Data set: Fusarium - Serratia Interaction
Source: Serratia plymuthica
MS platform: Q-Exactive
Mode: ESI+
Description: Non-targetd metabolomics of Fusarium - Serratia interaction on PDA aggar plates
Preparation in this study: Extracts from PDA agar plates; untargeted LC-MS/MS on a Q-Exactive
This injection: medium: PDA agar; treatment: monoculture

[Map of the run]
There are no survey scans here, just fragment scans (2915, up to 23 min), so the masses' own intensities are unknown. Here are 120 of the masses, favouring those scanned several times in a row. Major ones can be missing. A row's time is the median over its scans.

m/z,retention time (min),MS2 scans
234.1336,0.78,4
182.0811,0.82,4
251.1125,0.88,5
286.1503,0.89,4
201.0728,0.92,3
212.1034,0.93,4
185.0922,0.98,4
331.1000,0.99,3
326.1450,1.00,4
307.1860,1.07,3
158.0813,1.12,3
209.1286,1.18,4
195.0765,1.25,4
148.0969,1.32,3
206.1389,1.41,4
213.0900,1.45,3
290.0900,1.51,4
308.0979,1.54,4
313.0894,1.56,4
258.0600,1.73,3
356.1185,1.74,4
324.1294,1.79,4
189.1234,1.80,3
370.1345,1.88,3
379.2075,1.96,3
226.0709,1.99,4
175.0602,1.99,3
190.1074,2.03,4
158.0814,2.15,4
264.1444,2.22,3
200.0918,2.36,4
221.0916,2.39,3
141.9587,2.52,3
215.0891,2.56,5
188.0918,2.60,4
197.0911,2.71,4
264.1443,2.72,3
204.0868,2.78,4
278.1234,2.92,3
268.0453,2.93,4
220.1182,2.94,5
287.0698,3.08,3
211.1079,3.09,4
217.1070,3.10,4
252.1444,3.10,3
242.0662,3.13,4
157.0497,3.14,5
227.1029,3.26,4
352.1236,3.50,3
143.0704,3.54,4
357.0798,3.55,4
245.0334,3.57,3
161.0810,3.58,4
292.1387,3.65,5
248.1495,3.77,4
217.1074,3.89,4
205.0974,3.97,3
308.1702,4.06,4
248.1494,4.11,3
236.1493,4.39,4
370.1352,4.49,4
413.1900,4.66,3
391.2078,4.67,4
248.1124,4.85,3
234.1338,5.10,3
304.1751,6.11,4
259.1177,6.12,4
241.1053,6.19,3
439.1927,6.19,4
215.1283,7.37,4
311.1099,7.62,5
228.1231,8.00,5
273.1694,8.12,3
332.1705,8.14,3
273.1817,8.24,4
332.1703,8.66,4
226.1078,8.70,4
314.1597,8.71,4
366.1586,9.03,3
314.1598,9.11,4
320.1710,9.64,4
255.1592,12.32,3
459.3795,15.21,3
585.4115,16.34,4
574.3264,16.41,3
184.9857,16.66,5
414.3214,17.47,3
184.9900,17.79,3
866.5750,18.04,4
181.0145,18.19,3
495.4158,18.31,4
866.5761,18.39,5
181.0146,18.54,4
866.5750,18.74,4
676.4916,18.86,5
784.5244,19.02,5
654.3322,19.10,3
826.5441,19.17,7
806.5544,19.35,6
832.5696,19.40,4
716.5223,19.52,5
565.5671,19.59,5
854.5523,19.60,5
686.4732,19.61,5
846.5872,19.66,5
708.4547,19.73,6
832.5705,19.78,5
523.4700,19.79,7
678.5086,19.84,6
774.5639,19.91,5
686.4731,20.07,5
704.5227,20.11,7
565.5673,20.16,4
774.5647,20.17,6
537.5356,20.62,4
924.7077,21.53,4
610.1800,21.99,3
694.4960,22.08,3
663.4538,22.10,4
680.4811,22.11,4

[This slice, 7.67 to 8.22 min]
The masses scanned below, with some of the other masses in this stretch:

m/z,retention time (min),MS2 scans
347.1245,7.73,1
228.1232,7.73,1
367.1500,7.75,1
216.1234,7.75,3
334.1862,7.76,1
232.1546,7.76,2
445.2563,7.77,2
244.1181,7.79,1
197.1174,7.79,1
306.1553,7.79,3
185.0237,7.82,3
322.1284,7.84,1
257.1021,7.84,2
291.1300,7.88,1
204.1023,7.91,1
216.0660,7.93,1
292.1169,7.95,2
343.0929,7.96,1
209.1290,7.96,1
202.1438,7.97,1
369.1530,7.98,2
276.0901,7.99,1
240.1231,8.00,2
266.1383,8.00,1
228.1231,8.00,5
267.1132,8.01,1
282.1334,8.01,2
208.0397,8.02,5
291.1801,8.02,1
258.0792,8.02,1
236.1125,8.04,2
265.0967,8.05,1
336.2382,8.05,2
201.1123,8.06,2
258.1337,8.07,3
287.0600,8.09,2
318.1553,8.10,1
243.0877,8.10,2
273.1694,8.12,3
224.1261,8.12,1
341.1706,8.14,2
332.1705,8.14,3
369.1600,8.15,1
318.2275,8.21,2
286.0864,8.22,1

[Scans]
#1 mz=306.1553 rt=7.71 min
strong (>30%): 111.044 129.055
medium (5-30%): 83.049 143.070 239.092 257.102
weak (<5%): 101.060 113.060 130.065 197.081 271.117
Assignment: The ion is C13H24NO7+.
Peak formulas, by exact mass: 83.049 = C5H7O+; 111.044 = C6H7O2+; 129.055 = C6H9O3+; 143.070 = C7H11O3+; 197.081 = C10H13O4+; 239.092 = C12H15O5+; 257.102 = C12H17O6+; 271.117 = C13H19O6+ loss of H2O + NH3

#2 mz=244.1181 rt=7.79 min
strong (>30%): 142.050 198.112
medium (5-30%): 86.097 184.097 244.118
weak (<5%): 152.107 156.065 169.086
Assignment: C11H18NO5+; most likely C11H17NO5 as [M+H]+. No structure assigned.
Ranked candidates for C11H17NO5 [M+H]+: 0.37 CC(C)CC(C(=O)O)N1CC(C(=O)O)CC1=O; 0.05 CCC(C)C(C(=O)O)N1CC(C(=O)O)CC1=O; 0.58 something else
Peak formulas, by exact mass: 86.097 = C5H12N+; 142.050 = C6H8NO3+; 156.065 = C7H10NO3+ loss of C4H8O2; 184.097 = C9H14NO3+ loss of C2H4O2; 198.112 = C10H16NO3+ loss of CH2O2; 244.118 = C11H18NO5+ (precursor)

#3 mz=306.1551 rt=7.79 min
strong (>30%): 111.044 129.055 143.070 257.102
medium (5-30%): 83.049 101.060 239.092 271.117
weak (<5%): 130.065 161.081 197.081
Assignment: The ion is C13H24NO7+.
Peak formulas, by exact mass: 83.049 = C5H7O+; 101.060 = C5H9O2+; 111.044 = C6H7O2+; 129.055 = C6H9O3+; 143.070 = C7H11O3+; 239.092 = C12H15O5+; 257.102 = C12H17O6+; 271.117 = C13H19O6+ loss of H2O + NH3

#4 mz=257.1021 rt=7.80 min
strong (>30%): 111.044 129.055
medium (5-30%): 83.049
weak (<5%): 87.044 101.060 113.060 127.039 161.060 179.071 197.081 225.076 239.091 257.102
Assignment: The ion is C12H17O6+.
Peak formulas, by exact mass: 83.049 = C5H7O+; 111.044 = C6H7O2+; 129.055 = C6H9O3+; 239.091 = C12H15O5+ loss of H2O; 257.102 = C12H17O6+ (precursor)

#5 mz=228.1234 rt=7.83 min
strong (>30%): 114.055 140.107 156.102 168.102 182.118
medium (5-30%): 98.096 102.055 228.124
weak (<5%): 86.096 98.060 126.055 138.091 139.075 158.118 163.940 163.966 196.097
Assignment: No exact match. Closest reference: a known compound, CC(=O)OCC(NC(CC(C)C)C(=O)O)C(=O)O ([M+H]+ 262.1285), shifted by -34.0055 (-H2O2). So [M+H]+ of C11H17NO4. Treat the relationship as a lead only.
Peak formulas, by exact mass: 86.096 = C5H12N+; 114.055 = C5H8NO2+; 126.055 = C6H8NO2+; 138.091 = C8H12NO+ loss of C3H6O3; 140.107 = C8H14NO+ loss of C3H4O3; 156.102 = C8H14NO2+ loss of C3H4O2; 168.102 = C9H14NO2+ loss of C2H4O2; 182.118 = C10H16NO2+ loss of CH2O2; 228.124 = C11H18NO4+ (precursor)

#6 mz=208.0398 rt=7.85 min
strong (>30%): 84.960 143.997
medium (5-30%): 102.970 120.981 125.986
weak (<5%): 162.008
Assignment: Reads as calcium adduct ion (CaC7H10N3O2+).

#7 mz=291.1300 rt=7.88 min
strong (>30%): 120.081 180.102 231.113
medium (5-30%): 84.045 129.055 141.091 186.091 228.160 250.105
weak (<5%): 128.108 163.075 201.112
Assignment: Low-mass fragments fit 120.081 C8H10N+, 84.045 C4H6NO+.

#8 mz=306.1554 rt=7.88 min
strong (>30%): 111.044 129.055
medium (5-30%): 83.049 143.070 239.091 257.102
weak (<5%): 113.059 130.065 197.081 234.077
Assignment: C13H24NO7+; most likely C13H20O7 as [M+NH4]+. No structure assigned.
Peak formulas, by exact mass: 83.049 = C5H7O+; 111.044 = C6H7O2+; 129.055 = C6H9O3+; 143.070 = C7H11O3+; 239.091 = C12H15O5+; 257.102 = C12H17O6+

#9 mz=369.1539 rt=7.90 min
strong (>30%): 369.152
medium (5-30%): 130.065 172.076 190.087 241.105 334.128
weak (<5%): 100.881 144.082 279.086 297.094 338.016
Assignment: Tentative composition C16H26NaO8+. A better scan would help confirm this.

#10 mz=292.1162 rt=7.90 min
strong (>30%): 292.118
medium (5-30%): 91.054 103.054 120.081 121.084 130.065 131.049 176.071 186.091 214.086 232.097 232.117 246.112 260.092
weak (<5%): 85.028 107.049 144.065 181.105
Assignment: The ion is C15H18NO5+.
Peak formulas, by exact mass: 85.028 = C4H5O2+; 91.054 = C7H7+; 103.054 = C8H7+; 107.049 = C7H7O+; 120.081 = C8H10N+; 130.065 = C9H8N+; 131.049 = C9H7O+; 144.065 = C6H10NO3+; 176.071 = C10H10NO2+; 186.091 = C12H12NO+; 214.086 = C13H12NO2+ loss of C2H6O3; 232.097 = C13H14NO3+ loss of C2H4O2; 246.112 = C14H16NO3+ loss of CH2O2; 260.092 = C14H14NO4+ loss of CH4O; 292.118 = C15H18NO5+ (precursor)

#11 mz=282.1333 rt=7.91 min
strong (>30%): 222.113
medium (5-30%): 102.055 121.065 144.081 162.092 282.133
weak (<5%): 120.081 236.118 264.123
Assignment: C14H20NO5+; most likely C14H19NO5 as [M+H]+. No structure assigned.
Ranked candidates for C14H19NO5 [M+H]+: 0.14 COC(=O)C(CO)NC(Cc1ccccc1)C(=O)OC (in silico); 0.86 something else
Peak formulas, by exact mass: 102.055 = C4H8NO2+; 120.081 = C8H10N+; 121.065 = C8H9O+; 144.081 = C10H10N+; 162.092 = C10H12NO+; 222.113 = C12H16NO3+ loss of C2H4O2; 282.133 = C14H20NO5+ (precursor)

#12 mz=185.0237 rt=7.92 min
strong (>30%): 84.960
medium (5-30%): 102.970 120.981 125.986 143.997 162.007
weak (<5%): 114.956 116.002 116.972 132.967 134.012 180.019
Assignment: Reads as calcium adduct ion (CaC5H9N2O3+).

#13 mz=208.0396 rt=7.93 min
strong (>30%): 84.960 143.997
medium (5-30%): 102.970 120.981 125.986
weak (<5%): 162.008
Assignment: Reads as calcium adduct ion (CaC7H10N3O2+).

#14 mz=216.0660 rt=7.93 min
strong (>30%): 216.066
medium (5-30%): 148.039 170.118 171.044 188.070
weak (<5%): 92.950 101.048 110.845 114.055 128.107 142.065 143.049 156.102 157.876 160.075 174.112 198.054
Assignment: Tentative composition C12H10NO3+.
Peak formulas, by exact mass: 142.065 = C10H8N+ loss of C2H2O3; 143.049 = C10H7O+ loss of C2H3NO2; 148.039 = C8H6NO2+ loss of C4H4O; 160.075 = C10H10NO+ loss of C2O2; 171.044 = C11H7O2+ loss of CH3NO; 188.070 = C11H10NO2+ loss of CO; 198.054 = C12H8NO2+ loss of H2O; 216.066 = C12H10NO3+ (precursor)

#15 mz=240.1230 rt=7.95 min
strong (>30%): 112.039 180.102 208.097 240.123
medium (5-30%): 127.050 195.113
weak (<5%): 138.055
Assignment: Tentative composition C12H18NO4+.
Peak formulas, by exact mass: 112.039 = C5H6NO2+; 180.102 = C10H14NO2+ loss of C2H4O2; 208.097 = C11H14NO3+ loss of CH4O; 240.123 = C12H18NO4+ (precursor)

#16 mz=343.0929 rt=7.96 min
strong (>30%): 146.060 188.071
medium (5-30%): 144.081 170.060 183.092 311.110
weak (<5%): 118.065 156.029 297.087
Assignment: Tentative composition C17H15N2O6+.
Peak formulas, by exact mass: 118.065 = C8H8N+; 144.081 = C10H10N+; 146.060 = C9H8NO+; 170.060 = C11H8NO+; 183.092 = C12H11N2+; 188.071 = C11H10NO2+

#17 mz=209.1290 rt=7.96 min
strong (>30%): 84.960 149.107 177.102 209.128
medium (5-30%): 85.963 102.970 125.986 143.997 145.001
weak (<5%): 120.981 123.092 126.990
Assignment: Tentative composition C11H17N2O2+.
Peak formulas, by exact mass: 123.092 = C7H11N2+ loss of C4H6O2; 149.107 = C9H13N2+ loss of C2H4O2; 177.102 = C10H13N2O+ loss of CH4O; 209.128 = C11H17N2O2+ (precursor)

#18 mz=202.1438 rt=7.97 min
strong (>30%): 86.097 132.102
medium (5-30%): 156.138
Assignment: C10H20NO3+; most likely C10H19NO3 as [M+H]+. No structure assigned.
Peak formulas, by exact mass: 86.097 = C5H12N+; 132.102 = C6H14NO2+ loss of C4H6O; 156.138 = C9H18NO+ loss of CH2O2

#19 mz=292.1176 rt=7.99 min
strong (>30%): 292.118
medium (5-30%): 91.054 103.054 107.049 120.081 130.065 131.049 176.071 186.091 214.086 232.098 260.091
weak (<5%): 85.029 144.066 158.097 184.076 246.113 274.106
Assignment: The ion is C15H18NO5+. Likely class: Carboxylic acids and derivatives.
Peak formulas, by exact mass: 85.029 = C4H5O2+; 91.054 = C7H7+; 103.054 = C8H7+; 107.049 = C7H7O+; 120.081 = C8H10N+; 130.065 = C9H8N+; 131.049 = C9H7O+; 144.066 = C6H10NO3+; 158.097 = C11H12N+; 176.071 = C10H10NO2+; 184.076 = C12H10NO+; 186.091 = C12H12NO+; 214.086 = C13H12NO2+ loss of C2H6O3; 232.098 = C13H14NO3+ loss of C2H4O2; 246.113 = C14H16NO3+ loss of CH2O2; 260.091 = C14H14NO4+ loss of CH4O; 292.118 = C15H18NO5+ (precursor)

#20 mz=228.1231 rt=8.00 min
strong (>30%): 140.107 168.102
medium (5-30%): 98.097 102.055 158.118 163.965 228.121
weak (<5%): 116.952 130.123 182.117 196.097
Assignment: The ion is C11H18NO4+.
Peak formulas, by exact mass: 98.097 = C6H12N+; 102.055 = C4H8NO2+; 130.123 = C7H16NO+ loss of C4H2O3; 140.107 = C8H14NO+ loss of C3H4O3; 158.118 = C8H16NO2+ loss of C3H2O2; 168.102 = C9H14NO2+ loss of C2H4O2; 196.097 = C10H14NO3+ loss of CH4O; 228.121 = C11H18NO4+ (precursor)

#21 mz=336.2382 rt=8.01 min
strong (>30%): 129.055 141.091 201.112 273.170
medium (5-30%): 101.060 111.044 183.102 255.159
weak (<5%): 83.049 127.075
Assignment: Tentative composition C16H34NO6+.
Peak formulas, by exact mass: 101.060 = C5H9O2+; 111.044 = C6H7O2+; 129.055 = C6H9O3+; 141.091 = C8H13O2+; 183.102 = C10H15O3+; 255.159 = C14H23O4+; 273.170 = C14H25O5+

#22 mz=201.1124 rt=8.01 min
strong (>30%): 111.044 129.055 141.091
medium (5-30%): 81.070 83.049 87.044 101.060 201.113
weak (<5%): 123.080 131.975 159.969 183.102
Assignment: The ion is C10H17O4+.
Peak formulas, by exact mass: 81.070 = C6H9+; 83.049 = C5H7O+; 87.044 = C4H7O2+; 101.060 = C5H9O2+; 111.044 = C6H7O2+ loss of C4H10O2; 129.055 = C6H9O3+ loss of C4H8O; 141.091 = C8H13O2+ loss of C2H4O2; 183.102 = C10H15O3+ loss of H2O; 201.113 = C10H17O4+ (precursor)

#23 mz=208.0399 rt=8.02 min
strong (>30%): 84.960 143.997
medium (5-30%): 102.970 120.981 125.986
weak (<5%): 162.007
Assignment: Reads as calcium adduct ion (CaC7H10N3O2+).

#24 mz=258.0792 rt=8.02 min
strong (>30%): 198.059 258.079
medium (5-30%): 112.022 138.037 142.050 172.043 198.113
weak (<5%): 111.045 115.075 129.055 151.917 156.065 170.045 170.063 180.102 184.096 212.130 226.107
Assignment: Tentative composition C11H16NO4S+.
Peak formulas, by exact mass: 112.022 = C5H6NS+; 115.075 = C6H11O2+; 138.037 = C7H8NS+; 142.050 = C6H8NO3+; 170.045 = C7H8NO4+ loss of C4H8S; 172.043 = C7H10NO2S+ loss of C4H6O2; 198.059 = C9H12NO2S+ loss of C2H4O2; 198.113 = C10H16NO3+ loss of COS; 258.079 = C11H16NO4S+ (precursor)

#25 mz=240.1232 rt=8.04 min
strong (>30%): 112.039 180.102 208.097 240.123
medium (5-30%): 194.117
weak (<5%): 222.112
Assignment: Tentative composition C12H18NO4+.
Peak formulas, by exact mass: 112.039 = C5H6NO2+; 180.102 = C10H14NO2+ loss of C2H4O2; 194.117 = C11H16NO2+ loss of CH2O2; 208.097 = C11H14NO3+ loss of CH4O; 222.112 = C12H16NO3+ loss of H2O; 240.123 = C12H18NO4+ (precursor)

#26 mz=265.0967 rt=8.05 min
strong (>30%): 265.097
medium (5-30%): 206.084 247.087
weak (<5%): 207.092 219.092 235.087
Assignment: Likely Perlolyrine, OCc1ccc(-c2nccc3c2[nH]c2ccccc23)o1 (C16H12N2O2, [M+H]+).
Ranked candidates for C16H12N2O2 [M+H]+: 0.73 Perlolyrine, OCc1ccc(-c2nccc3c2[nH]c2ccccc23)o1; 0.27 something else
Peak formulas, by exact mass: 206.084 = C14H10N2+•; 207.092 = C14H11N2+ loss of C2H2O2; 219.092 = C15H11N2+ loss of CH2O2; 235.087 = C15H11N2O+ loss of CH2O; 247.087 = C16H11N2O+ loss of H2O; 265.097 = C16H13N2O2+ (precursor)

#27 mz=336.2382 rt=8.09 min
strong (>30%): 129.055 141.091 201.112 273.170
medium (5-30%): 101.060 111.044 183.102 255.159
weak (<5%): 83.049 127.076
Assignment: Tentative composition C16H34NO6+.
Peak formulas, by exact mass: 83.049 = C5H7O+; 101.060 = C5H9O2+; 111.044 = C6H7O2+; 129.055 = C6H9O3+; 141.091 = C8H13O2+; 183.102 = C10H15O3+; 255.159 = C14H23O4+; 273.170 = C14H25O5+

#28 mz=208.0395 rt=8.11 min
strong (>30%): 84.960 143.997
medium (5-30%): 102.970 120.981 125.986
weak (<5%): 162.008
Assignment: Reads as calcium adduct ion (CaC7H10N3O2+).

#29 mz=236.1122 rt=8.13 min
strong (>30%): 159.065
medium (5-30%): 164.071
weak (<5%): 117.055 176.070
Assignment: Likely triacetin, CC(=O)OCC(COC(C)=O)OC(C)=O or a close isomer (C9H14O6, [M+NH4]+).
Ranked candidates for C9H14O6 [M+NH4]+: 0.39 triacetin, CC(=O)OCC(COC(C)=O)OC(C)=O; 0.04 1,1-diacetyloxypropan-2-yl acetate, CC(=O)OC(C)C(OC(C)=O)OC(C)=O; 0.57 something else
Peak formulas, by exact mass: 159.065 = C7H11O4+ loss of C2H7NO2; 164.071 = C9H10NO2+

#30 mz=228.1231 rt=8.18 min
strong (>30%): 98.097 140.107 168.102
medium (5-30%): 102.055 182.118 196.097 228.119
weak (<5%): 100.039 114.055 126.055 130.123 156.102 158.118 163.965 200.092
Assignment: The ion is C11H18NO4+. Likely class: Carboxylic acids and derivatives.
Peak formulas, by exact mass: 98.097 = C6H12N+; 100.039 = C4H6NO2+; 102.055 = C4H8NO2+; 130.123 = C7H16NO+ loss of C4H2O3; 140.107 = C8H14NO+ loss of C3H4O3; 156.102 = C8H14NO2+ loss of C3H4O2; 158.118 = C8H16NO2+ loss of C3H2O2; 168.102 = C9H14NO2+ loss of C2H4O2; 182.118 = C10H16NO2+ loss of CH2O2; 196.097 = C10H14NO3+ loss of CH4O

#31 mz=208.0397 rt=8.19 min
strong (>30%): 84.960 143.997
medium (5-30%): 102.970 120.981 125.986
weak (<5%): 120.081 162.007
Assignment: Reads as calcium adduct ion (CaC7H10N3O2+).

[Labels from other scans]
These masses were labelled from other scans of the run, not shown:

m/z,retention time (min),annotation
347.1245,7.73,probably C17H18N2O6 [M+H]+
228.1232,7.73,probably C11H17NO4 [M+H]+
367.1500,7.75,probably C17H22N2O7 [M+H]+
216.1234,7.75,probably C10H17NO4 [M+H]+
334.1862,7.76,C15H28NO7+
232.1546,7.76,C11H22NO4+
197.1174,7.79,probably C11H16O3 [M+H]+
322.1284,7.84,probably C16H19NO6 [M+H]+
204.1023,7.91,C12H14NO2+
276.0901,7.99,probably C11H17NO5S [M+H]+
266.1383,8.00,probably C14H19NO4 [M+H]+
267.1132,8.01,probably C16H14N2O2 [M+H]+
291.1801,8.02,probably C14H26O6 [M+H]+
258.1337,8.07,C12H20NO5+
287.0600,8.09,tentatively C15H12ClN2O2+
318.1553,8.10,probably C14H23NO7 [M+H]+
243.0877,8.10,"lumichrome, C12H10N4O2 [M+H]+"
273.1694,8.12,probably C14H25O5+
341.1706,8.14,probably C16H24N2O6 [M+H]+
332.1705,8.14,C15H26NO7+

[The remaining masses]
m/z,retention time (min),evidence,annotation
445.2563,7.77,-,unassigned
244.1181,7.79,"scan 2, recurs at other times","probably C11H17NO5 [M+H]+ (perhaps background, or a peak's tail)"
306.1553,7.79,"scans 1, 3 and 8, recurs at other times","probably C13H20O7 [M+NH4]+ (perhaps background, or a peak's tail)"
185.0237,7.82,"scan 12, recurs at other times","probably a calcium adduct ion (perhaps background, or a peak's tail)"
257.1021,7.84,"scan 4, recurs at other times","C12H17O6+ (perhaps background, or a peak's tail)"
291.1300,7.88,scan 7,unassigned
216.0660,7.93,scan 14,tentatively C12H10NO3+
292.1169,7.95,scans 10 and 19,C15H18NO5+
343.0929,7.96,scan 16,tentatively C17H15N2O6+
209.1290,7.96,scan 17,tentatively C11H17N2O2+
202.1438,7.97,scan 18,probably C10H19NO3 [M+H]+
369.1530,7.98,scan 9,tentatively C16H26NaO8+
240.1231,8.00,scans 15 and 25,tentatively C12H18NO4+
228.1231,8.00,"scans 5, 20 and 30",probably C11H17NO4 [M+H]+
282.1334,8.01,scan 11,probably C14H19NO5 [M+H]+
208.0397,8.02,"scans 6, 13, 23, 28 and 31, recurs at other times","probably a calcium adduct ion (perhaps background, or a peak's tail)"
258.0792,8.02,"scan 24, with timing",probably [M+H-H2O]+ of the molecule that gives 276.0901 (C11H17NO5S)
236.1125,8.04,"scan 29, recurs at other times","likely triacetin or an isomer, C9H14O6 [M+NH4]+ (perhaps background, or a peak's tail)"
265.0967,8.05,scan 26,"likely Perlolyrine, C16H12N2O2 [M+H]+"
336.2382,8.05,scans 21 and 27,tentatively C16H34NO6+
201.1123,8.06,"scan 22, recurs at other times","C10H17O4+ (perhaps background, or a peak's tail)"
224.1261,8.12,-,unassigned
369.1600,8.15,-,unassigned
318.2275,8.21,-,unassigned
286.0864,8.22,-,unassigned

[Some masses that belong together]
- At 7.99 min, 2 masses probably come from one molecule, C11H17NO5S: 276.0901 [M+H]+ and 258.0792 [M+H-H2O]+.